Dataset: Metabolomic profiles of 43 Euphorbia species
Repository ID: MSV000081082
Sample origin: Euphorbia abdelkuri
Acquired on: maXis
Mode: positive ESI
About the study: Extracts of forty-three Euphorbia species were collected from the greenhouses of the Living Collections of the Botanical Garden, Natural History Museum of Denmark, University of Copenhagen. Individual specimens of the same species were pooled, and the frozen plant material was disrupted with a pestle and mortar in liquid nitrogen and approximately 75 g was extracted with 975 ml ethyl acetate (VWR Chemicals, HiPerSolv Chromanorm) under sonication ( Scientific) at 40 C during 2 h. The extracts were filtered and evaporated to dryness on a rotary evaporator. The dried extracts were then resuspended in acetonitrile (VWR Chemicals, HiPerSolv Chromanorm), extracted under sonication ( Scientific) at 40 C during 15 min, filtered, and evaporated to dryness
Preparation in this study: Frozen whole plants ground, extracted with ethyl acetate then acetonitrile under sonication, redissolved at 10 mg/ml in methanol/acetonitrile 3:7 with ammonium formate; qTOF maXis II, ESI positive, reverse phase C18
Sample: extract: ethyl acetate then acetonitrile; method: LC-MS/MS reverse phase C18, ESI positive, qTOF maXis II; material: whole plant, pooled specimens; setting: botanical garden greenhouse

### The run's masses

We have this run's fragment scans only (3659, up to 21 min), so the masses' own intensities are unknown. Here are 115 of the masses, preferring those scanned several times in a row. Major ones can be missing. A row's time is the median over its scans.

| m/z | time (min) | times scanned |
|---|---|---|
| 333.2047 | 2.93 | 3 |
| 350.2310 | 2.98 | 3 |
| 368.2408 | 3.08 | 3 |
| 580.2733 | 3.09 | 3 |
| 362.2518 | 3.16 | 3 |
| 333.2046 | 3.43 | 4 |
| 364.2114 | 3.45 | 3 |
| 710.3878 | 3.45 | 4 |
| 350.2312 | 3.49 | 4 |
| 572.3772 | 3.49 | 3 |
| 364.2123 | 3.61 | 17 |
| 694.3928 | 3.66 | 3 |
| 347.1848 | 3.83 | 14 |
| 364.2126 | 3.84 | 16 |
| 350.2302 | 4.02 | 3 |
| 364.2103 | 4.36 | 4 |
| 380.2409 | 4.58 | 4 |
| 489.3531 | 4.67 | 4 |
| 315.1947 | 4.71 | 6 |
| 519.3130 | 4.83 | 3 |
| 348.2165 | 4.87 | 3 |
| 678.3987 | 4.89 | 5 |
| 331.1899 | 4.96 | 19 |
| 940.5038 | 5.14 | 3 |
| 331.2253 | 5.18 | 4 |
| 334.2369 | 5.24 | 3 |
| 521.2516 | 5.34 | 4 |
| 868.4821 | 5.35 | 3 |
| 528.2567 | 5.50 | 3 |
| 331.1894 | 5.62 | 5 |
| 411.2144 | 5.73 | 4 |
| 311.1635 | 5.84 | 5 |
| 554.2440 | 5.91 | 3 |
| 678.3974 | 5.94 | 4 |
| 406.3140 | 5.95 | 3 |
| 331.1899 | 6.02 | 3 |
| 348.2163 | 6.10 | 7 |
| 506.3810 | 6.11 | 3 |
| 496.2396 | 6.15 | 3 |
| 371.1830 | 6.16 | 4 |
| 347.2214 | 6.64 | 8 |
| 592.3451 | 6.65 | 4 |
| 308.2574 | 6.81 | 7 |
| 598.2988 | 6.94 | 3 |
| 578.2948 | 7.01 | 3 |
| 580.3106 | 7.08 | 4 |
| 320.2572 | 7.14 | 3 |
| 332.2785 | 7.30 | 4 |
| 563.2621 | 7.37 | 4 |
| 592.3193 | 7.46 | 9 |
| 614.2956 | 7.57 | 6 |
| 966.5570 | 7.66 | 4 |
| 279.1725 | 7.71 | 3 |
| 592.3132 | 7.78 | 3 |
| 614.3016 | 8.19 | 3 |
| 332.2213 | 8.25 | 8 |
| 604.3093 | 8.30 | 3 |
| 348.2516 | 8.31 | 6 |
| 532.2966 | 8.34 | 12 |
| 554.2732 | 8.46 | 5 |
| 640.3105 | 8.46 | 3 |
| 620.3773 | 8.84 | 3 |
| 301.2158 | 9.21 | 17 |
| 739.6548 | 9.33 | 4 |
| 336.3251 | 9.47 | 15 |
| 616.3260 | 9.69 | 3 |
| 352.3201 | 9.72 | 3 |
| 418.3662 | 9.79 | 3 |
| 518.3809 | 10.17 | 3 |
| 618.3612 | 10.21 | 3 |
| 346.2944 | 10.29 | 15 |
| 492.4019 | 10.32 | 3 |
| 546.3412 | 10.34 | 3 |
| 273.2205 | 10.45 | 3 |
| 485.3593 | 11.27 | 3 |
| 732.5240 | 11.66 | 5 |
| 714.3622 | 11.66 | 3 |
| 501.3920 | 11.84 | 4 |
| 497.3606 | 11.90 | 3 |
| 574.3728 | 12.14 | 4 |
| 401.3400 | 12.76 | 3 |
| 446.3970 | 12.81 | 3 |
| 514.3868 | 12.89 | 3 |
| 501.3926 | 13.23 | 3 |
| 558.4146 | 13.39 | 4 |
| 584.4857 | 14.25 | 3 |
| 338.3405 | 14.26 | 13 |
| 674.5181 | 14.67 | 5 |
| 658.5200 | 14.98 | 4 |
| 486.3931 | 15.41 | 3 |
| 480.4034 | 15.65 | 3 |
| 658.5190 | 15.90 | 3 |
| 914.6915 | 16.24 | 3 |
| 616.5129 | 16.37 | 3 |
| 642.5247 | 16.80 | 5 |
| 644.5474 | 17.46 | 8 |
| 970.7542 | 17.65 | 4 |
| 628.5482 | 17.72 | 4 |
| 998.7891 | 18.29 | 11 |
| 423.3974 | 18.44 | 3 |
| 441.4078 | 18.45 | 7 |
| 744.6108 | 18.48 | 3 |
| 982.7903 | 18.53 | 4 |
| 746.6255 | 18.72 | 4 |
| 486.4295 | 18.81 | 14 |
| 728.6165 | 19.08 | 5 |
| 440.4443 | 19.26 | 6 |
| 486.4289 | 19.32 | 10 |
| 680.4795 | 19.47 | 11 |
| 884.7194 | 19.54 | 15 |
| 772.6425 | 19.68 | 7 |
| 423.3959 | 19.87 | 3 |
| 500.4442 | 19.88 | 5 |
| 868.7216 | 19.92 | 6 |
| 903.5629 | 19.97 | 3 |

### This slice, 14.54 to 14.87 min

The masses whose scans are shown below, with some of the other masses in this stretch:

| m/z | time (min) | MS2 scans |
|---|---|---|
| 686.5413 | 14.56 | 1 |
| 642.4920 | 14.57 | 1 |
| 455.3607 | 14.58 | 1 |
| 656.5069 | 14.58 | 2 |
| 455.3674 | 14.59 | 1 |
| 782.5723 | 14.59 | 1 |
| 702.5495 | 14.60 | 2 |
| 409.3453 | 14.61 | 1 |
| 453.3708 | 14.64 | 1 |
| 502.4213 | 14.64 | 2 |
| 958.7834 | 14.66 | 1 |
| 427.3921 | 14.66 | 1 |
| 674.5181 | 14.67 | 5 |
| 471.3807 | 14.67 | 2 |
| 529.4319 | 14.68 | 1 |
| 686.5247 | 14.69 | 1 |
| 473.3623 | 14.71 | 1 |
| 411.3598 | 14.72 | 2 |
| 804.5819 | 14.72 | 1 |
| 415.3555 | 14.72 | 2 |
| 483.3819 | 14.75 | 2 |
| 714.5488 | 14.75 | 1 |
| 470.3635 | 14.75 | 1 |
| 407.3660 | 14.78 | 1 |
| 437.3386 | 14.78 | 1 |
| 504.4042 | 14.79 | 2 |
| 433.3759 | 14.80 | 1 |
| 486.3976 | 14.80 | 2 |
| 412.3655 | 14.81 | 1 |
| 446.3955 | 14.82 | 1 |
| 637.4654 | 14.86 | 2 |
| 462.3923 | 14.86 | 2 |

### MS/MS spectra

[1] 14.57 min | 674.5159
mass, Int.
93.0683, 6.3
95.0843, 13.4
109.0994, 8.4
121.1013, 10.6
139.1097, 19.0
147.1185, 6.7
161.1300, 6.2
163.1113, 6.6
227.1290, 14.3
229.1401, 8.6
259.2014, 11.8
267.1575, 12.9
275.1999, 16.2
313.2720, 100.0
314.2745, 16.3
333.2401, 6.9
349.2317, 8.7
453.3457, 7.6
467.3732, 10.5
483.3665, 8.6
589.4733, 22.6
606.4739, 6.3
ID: Ion formula probably C37H72NO9+. Another ion of the same compound would help confirm this. Estimated probability 0.51.
Fragment ions:
93.0683 C7H9+
95.0843 C7H11+
163.1113 C11H15O+
227.1290 C15H17NO+•
267.1575 C15H23O4+
275.1999 C18H27O2+
313.2720 C19H37O3+
333.2401 C21H33O3+
483.3665 C28H51O6+

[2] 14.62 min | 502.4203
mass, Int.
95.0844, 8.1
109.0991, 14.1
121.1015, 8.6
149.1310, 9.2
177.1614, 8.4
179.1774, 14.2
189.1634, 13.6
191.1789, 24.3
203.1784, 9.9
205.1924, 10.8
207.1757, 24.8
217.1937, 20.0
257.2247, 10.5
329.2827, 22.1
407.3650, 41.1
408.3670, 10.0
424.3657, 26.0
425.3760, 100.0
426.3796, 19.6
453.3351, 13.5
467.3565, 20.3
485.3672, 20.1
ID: Likely formula C32H52O3 ([M+NH4]+, ion C32H56NO3+). Estimated probability 0.92.
Fragment ions:
95.0844 C7H11+
179.1774 C13H23+
189.1634 C14H21+
203.1784 C15H23+
217.1937 C16H25+
257.2247 C19H29+
329.2827 C23H37O+
407.3650 C30H47+
424.3657 C30H48O+•
425.3760 C30H49O+

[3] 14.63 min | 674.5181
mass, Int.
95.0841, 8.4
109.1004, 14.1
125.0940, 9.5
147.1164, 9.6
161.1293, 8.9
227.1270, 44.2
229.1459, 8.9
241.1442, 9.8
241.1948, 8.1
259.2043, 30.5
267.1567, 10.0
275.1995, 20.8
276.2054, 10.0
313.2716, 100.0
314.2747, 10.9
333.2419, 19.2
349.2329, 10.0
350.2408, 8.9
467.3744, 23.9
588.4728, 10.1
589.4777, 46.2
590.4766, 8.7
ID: Small ions: 147.1164 C11H15+, 109.1004 C8H13+.

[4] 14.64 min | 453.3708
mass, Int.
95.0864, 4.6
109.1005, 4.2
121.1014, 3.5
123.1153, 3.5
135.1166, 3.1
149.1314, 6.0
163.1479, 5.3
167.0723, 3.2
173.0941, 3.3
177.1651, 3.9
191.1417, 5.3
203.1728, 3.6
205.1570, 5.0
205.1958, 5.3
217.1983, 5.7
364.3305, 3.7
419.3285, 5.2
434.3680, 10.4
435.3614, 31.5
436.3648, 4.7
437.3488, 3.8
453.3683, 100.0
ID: Composition C31H49O2+; not identified further.

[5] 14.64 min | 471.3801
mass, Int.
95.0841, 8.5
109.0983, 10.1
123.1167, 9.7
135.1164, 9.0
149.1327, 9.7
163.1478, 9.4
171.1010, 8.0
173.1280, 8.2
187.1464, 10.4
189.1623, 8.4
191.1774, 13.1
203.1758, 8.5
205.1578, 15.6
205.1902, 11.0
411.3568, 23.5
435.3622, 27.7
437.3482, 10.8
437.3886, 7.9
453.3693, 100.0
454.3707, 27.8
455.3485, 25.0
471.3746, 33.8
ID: Likely formula C31H50O3 ([M+H]+, ion C31H51O3+). Estimated probability 0.82.
Fragment ions:
95.0841 C7H11+
123.1167 C9H15+
135.1164 C10H15+
163.1478 C12H19+
171.1010 C9H15O3+
187.1464 C14H19+
189.1623 C14H21+
205.1578 C14H21O+
453.3693 C31H49O2+
455.3485 C30H47O3+
471.3746 precursor

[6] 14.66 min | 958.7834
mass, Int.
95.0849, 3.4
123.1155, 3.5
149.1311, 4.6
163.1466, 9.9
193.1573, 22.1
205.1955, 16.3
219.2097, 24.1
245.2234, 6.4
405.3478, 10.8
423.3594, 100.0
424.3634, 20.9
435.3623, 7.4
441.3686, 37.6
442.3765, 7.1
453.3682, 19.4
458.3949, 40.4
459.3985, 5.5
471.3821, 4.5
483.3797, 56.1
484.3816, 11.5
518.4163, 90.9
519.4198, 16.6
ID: Ion formula probably C62H104NO6+. Estimated probability 0.57.
Fragment ions:
163.1466 C12H19+
193.1573 C13H21O+
219.2097 C16H27+
405.3478 C30H45+
423.3594 C30H47O+
441.3686 C30H49O2+
453.3682 C31H49O2+
458.3949 C30H52NO2+
483.3797 C32H51O3+
518.4163 C32H56NO4+

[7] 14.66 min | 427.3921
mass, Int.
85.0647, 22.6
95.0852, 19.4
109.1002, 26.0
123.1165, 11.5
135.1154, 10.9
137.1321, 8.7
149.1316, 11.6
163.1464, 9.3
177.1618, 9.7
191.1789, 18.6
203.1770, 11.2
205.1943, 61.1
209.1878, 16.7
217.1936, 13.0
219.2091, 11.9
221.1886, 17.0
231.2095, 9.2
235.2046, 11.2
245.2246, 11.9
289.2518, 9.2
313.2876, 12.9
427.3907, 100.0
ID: Likely formula C30H50O ([M+H]+, ion C30H51O+). Estimated probability 0.95.
Fragment ions:
85.0647 C5H9O+
95.0852 C7H11+
109.1002 C8H13+
123.1165 C9H15+
135.1154 C10H15+
137.1321 C10H17+
163.1464 C12H19+
177.1618 C13H21+
205.1943 C15H25+
209.1878 C14H25O+
217.1936 C16H25+
219.2091 C16H27+
221.1886 C15H25O+
231.2095 C17H27+
235.2046 C16H27O+
245.2246 C18H29+
289.2518 C20H33O+
313.2876 C23H37+
427.3907 precursor

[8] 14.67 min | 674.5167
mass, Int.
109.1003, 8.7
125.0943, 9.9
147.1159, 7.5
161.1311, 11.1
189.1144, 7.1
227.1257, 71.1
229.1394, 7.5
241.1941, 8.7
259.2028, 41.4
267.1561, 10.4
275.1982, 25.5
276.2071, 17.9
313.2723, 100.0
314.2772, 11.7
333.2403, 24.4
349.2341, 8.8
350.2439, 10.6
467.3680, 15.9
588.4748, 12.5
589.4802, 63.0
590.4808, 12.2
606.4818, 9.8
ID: Small ions: 161.1311 C12H17+, 147.1159 C11H15+, 109.1003 C8H13+.

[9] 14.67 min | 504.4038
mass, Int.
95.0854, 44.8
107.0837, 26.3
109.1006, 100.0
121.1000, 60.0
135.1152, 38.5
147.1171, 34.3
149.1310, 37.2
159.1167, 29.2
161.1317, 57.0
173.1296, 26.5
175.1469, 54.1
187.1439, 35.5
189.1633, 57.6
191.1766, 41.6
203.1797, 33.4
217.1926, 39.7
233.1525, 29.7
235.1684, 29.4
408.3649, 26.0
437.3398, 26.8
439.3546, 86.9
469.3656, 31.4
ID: Likely formula C31H50O4 ([M+NH4]+, ion C31H54NO4+). Estimated probability 0.87.
Fragment ions:
95.0854 C7H11+
109.1006 C8H13+
135.1152 C10H15+
159.1167 C12H15+
161.1317 C12H17+
175.1469 C13H19+
189.1633 C14H21+
233.1525 C15H21O2+
235.1684 C15H23O2+
437.3398 C30H45O2+
439.3546 C30H47O2+
469.3656 C31H49O3+

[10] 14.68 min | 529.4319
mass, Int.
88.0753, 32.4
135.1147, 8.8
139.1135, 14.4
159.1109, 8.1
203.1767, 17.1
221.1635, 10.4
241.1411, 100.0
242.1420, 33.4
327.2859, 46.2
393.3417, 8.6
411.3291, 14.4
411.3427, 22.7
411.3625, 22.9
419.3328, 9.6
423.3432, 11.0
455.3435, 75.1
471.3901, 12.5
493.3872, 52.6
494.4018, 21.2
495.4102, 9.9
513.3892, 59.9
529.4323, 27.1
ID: Small ions: 88.0753 C4H10NO+.

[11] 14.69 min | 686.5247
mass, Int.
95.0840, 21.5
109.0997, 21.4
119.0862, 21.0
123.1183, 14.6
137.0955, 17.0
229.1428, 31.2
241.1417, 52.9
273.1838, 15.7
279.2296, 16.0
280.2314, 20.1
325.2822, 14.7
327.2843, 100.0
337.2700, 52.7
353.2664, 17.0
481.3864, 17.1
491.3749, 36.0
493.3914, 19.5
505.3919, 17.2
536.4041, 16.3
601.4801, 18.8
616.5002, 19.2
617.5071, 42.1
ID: Small ions: 137.0955 C9H13O+.

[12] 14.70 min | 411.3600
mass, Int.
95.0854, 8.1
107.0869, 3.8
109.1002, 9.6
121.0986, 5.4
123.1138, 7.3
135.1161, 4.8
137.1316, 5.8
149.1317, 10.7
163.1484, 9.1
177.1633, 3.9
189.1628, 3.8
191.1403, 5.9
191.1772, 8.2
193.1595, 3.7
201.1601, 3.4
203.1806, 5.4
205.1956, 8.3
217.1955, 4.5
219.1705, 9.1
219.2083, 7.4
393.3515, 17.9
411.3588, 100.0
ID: Ion formula probably C29H47O+.

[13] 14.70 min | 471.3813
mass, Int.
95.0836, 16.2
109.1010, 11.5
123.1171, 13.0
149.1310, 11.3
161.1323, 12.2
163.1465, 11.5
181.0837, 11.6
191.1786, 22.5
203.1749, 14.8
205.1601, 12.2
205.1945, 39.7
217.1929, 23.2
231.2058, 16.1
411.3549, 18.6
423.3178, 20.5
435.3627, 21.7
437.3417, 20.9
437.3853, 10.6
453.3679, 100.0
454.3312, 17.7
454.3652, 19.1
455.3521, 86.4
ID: Ion formula probably C31H51O3+. Another ion of the same compound would help confirm this.

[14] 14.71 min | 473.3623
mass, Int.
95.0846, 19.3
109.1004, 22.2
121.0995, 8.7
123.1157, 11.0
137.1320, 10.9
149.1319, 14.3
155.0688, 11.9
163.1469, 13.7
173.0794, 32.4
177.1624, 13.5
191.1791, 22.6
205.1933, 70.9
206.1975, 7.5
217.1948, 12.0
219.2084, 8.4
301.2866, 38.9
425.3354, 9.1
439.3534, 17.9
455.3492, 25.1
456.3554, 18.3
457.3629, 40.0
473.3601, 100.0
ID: Tentative formulas, best first: C30H49O4+, score 0.79. Under C30H49O4+: fragment formulas: 455.3492 C30H47O3+, 301.2866 C22H37+, 219.2084 C16H27+, 205.1933 C15H25+, 177.1624 C13H21+, 173.0794 C8H13O4+, 163.1469 C12H19+, 155.0688 C8H11O3+, 137.1320 C10H17+, 123.1157 C9H15+, 109.1004 C8H13+, 95.0846 C7H11+.

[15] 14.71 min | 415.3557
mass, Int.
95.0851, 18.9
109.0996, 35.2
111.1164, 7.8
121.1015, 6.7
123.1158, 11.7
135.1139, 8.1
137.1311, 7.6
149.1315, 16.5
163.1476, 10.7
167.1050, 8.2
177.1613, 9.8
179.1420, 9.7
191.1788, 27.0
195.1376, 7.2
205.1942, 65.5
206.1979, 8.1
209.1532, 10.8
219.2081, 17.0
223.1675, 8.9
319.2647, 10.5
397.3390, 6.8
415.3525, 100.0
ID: Likely formula C28H46O2 ([M+H]+, ion C28H47O2+). Estimated probability 0.78.
Fragment ions:
95.0851 C7H11+
109.0996 C8H13+
111.1164 C8H15+
123.1158 C9H15+
137.1311 C10H17+
163.1476 C12H19+
167.1050 C10H15O2+
179.1420 C12H19O+
195.1376 C12H19O2+
205.1942 C15H25+
223.1675 C14H23O2+
415.3525 precursor

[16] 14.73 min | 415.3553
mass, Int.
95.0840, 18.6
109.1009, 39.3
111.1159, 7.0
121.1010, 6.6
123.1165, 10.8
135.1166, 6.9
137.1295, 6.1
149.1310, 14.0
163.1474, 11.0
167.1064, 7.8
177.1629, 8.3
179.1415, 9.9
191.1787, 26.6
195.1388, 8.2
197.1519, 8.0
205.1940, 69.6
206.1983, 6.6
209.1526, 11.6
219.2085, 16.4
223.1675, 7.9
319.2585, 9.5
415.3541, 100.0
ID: Likely formula C28H46O2 ([M+H]+, ion C28H47O2+). Estimated probability 0.78.
Fragment ions:
95.0840 C7H11+
109.1009 C8H13+
111.1159 C8H15+
123.1165 C9H15+
135.1166 C10H15+
163.1474 C12H19+
167.1064 C10H15O2+
177.1629 C13H21+
179.1415 C12H19O+
197.1519 C12H21O2+
205.1940 C15H25+
209.1526 C13H21O2+
219.2085 C16H27+
223.1675 C14H23O2+
415.3541 precursor

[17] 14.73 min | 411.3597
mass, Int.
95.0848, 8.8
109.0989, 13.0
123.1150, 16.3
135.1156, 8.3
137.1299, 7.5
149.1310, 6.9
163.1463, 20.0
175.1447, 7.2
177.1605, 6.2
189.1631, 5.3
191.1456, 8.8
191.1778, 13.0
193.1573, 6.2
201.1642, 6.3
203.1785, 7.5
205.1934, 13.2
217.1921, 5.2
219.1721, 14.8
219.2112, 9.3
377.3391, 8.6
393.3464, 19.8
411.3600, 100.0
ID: Composition C29H47O+; not identified further.

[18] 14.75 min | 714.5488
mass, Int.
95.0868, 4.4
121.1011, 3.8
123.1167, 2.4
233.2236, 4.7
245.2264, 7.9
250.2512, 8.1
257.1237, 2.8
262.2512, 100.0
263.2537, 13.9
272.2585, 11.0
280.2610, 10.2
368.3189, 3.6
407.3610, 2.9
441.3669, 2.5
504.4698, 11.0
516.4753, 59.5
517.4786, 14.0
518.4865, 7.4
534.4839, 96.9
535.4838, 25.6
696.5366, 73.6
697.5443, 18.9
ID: Tentatively the lipid HexCer 34:2;O3 (C40H75NO9, [M+H]+). Estimated probability 0.60.
Fragment ions:
250.2512 C17H32N+
262.2512 C18H32N+
280.2610 C18H34NO+
516.4753 C34H62NO2+
534.4839 C34H64NO3+
535.4838 C38H63O+
696.5366 C40H74NO8+
697.5443 C40H75NO8+•

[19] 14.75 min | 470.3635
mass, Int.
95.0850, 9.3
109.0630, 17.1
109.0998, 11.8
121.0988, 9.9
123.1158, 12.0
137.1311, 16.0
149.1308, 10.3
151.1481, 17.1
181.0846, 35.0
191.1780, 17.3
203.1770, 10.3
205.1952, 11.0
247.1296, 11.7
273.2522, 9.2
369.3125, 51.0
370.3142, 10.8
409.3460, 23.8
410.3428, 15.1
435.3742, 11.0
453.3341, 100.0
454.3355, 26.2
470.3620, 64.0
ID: Mass differences fit C2H4O2 to 410.3428. Small ions: 137.1311 C10H17+, 123.1158 C9H15+, 109.0998 C8H13+, 95.0850 C7H11+.

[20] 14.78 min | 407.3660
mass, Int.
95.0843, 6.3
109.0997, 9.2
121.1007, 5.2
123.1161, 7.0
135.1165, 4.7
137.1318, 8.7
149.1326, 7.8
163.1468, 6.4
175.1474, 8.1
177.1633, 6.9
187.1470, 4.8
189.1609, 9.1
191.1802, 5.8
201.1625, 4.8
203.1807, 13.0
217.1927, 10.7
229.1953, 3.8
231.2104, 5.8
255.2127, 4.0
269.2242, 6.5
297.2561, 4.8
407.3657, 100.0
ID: Small ions: 163.1468 C12H19+, 137.1318 C10H17+, 135.1165 C10H15+, 123.1161 C9H15+, 95.0843 C7H11+.

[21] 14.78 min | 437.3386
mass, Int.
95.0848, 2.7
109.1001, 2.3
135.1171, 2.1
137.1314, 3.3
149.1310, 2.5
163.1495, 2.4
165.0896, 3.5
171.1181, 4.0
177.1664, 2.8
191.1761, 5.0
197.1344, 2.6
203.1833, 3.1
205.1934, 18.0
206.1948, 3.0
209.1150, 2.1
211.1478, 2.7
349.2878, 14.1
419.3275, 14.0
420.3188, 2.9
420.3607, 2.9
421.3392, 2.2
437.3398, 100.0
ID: Composition C30H45O2+; not identified further. Estimated probability 0.98.
Fragment ions:
95.0848 C7H11+
109.1001 C8H13+
137.1314 C10H17+
165.0896 C10H13O2+
205.1934 C15H25+
349.2878 C26H37+
419.3275 C30H43O+
437.3398 precursor

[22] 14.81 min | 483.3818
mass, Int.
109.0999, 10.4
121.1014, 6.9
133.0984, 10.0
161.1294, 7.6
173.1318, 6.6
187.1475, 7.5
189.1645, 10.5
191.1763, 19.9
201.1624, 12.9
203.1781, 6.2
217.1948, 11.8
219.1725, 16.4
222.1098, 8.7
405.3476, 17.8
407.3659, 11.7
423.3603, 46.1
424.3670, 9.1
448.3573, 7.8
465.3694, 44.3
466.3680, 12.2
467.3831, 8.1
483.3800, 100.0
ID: Likely formula C32H50O3 ([M+H]+, ion C32H51O3+). This scan alone may not settle the call. Estimated probability 0.80.
Fragment ions:
109.0999 C8H13+
173.1318 C13H17+
187.1475 C14H19+
201.1624 C15H21+
203.1781 C15H23+
219.1725 C15H23O+
405.3476 C30H45+
407.3659 C30H47+
423.3603 C30H47O+
424.3670 C30H48O+•
465.3694 C32H49O2+
483.3800 precursor

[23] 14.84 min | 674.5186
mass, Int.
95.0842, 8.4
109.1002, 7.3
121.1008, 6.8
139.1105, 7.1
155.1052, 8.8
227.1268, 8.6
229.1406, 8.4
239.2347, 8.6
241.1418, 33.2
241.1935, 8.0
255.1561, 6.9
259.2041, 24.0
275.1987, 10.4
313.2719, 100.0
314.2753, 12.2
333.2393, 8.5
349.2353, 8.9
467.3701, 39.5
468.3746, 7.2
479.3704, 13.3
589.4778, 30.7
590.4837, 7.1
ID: Small ions: 109.1002 C8H13+, 95.0842 C7H11+.

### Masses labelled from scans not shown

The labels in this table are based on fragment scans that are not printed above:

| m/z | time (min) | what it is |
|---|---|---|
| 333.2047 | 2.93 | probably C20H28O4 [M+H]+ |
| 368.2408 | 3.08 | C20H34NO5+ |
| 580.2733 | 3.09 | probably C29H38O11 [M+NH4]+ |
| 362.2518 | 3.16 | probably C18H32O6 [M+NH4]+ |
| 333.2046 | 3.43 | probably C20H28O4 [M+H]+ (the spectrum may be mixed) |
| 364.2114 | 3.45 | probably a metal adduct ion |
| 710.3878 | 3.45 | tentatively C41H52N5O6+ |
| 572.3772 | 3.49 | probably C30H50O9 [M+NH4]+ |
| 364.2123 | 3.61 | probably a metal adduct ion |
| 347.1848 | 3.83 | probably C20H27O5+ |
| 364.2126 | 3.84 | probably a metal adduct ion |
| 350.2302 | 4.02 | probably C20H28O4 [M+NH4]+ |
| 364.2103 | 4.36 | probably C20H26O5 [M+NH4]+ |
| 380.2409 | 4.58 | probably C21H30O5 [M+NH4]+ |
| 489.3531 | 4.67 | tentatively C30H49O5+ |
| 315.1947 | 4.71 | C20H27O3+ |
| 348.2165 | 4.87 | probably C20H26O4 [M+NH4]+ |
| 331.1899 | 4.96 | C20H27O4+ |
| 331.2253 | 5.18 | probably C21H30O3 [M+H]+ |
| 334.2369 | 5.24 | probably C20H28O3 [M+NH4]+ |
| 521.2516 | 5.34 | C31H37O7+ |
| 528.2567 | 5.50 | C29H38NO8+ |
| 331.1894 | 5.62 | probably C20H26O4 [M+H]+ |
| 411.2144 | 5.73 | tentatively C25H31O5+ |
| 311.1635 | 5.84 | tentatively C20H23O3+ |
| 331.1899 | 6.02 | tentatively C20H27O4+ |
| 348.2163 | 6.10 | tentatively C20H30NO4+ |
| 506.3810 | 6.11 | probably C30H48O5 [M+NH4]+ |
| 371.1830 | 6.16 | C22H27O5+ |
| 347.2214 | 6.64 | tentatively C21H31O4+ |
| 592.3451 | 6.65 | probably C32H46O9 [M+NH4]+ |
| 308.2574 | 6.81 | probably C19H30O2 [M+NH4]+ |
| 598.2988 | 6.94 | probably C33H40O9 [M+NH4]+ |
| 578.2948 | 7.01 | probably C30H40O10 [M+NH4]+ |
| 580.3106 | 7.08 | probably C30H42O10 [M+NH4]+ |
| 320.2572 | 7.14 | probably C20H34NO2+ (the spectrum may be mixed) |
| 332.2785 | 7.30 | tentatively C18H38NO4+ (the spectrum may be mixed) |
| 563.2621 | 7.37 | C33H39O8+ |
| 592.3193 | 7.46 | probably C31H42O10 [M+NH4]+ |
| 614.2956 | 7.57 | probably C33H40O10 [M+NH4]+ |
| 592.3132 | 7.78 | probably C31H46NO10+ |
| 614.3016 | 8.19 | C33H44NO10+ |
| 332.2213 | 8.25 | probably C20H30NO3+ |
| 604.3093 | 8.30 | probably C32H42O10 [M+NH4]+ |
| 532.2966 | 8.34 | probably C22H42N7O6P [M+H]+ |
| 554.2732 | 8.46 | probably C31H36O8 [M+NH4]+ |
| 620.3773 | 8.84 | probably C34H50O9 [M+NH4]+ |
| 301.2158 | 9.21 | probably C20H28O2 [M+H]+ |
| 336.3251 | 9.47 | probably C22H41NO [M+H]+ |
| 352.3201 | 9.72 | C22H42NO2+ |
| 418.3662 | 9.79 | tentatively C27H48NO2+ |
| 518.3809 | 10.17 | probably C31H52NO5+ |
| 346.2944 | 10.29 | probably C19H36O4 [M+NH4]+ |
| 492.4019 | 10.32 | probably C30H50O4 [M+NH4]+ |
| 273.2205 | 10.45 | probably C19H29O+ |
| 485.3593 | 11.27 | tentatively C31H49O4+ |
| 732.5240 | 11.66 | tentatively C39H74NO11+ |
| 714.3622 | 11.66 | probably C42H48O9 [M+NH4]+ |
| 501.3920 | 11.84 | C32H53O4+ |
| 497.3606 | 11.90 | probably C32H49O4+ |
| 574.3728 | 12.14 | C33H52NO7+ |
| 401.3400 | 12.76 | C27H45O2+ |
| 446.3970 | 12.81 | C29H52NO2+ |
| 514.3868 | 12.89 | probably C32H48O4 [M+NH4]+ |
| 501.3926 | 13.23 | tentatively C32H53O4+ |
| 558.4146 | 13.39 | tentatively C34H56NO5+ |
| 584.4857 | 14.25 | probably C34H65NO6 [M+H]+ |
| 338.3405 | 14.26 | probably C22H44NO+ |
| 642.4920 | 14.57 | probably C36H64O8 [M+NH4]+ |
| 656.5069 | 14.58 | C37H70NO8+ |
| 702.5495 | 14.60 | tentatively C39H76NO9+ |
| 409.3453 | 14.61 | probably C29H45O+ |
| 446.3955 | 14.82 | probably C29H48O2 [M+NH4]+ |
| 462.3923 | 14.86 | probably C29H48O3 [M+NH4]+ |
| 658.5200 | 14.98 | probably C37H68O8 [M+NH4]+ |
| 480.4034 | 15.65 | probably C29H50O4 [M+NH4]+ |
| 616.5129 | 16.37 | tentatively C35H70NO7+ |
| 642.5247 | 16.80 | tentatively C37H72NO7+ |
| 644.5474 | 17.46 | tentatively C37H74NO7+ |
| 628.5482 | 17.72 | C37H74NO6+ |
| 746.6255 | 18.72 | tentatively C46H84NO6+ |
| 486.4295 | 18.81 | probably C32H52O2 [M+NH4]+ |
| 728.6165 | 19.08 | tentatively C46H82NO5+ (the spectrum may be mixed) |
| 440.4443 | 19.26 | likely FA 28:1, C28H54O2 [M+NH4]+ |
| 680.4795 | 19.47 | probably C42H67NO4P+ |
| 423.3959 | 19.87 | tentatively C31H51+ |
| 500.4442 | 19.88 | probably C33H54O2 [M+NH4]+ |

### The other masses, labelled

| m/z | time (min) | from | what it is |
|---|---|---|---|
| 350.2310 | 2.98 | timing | probably [M+NH4]+ of the molecule that gives 333.2047 (C20H28O4) |
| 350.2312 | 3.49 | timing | probably [M+NH4]+ of the molecule that gives 333.2046 (C20H28O4) |
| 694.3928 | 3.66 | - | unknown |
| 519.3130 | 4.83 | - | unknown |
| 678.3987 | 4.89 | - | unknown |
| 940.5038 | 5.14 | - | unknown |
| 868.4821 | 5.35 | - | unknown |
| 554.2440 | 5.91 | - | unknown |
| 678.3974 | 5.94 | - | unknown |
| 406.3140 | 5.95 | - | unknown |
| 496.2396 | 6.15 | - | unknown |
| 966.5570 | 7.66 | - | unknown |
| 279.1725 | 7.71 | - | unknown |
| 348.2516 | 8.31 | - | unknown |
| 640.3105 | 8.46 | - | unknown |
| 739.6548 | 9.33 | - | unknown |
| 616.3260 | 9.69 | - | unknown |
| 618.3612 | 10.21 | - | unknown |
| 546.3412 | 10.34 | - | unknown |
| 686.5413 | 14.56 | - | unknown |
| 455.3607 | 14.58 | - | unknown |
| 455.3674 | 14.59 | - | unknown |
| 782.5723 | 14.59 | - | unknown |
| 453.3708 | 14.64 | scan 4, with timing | probably [M+H-H2O]+ of the molecule that gives 471.3807 (C31H50O3) |
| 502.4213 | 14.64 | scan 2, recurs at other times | probably C32H52O3 [M+NH4]+ (perhaps background, or a peak's tail) |
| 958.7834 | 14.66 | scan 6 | tentatively C62H104NO6+ |
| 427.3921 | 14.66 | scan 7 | probably C30H50O [M+H]+ |
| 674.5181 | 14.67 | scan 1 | tentatively C37H72NO9+ |
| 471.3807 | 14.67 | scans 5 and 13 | probably C31H50O3 [M+H]+ |
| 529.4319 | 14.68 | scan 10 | unknown |
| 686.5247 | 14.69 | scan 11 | unknown |
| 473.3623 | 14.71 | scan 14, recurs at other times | unknown (perhaps background, or a peak's tail) |
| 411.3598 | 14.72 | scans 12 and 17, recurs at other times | tentatively C29H47O+ (perhaps background, or a peak's tail) |
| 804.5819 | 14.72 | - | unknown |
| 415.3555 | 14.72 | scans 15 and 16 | probably C28H46O2 [M+H]+ |
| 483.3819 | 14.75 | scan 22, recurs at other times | probably C32H50O3 [M+H]+ (perhaps background, or a peak's tail) |
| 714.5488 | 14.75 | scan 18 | tentatively HexCer 34:2;O3, C40H75NO9 [M+H]+ |
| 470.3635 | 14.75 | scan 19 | unknown |
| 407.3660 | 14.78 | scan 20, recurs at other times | unknown (perhaps background, or a peak's tail) |
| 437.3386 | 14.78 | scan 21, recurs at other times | C30H45O2+ (perhaps background, or a peak's tail) |
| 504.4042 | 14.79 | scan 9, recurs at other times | probably C31H50O4 [M+NH4]+ (perhaps background, or a peak's tail) |
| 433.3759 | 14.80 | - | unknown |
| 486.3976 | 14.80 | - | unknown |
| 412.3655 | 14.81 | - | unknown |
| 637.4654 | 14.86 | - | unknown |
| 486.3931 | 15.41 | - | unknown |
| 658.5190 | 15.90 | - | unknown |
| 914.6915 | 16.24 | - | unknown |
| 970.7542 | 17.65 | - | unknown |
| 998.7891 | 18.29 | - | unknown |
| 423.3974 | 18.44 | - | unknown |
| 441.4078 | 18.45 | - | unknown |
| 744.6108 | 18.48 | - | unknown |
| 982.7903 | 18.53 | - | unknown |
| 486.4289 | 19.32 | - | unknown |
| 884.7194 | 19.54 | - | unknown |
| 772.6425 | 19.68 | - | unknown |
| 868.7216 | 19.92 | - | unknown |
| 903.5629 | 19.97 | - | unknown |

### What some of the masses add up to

- At 2.93 min, 2 masses probably come from one molecule, C20H28O4: 333.2047 [M+H]+ and 350.2310 [M+NH4]+.
- At 3.43 min, 2 masses probably come from one molecule, C20H28O4: 333.2046 [M+H]+ and 350.2312 [M+NH4]+.
- At 14.67 min, 2 masses probably come from one molecule, C31H50O3: 471.3807 [M+H]+ and 453.3708 [M+H-H2O]+.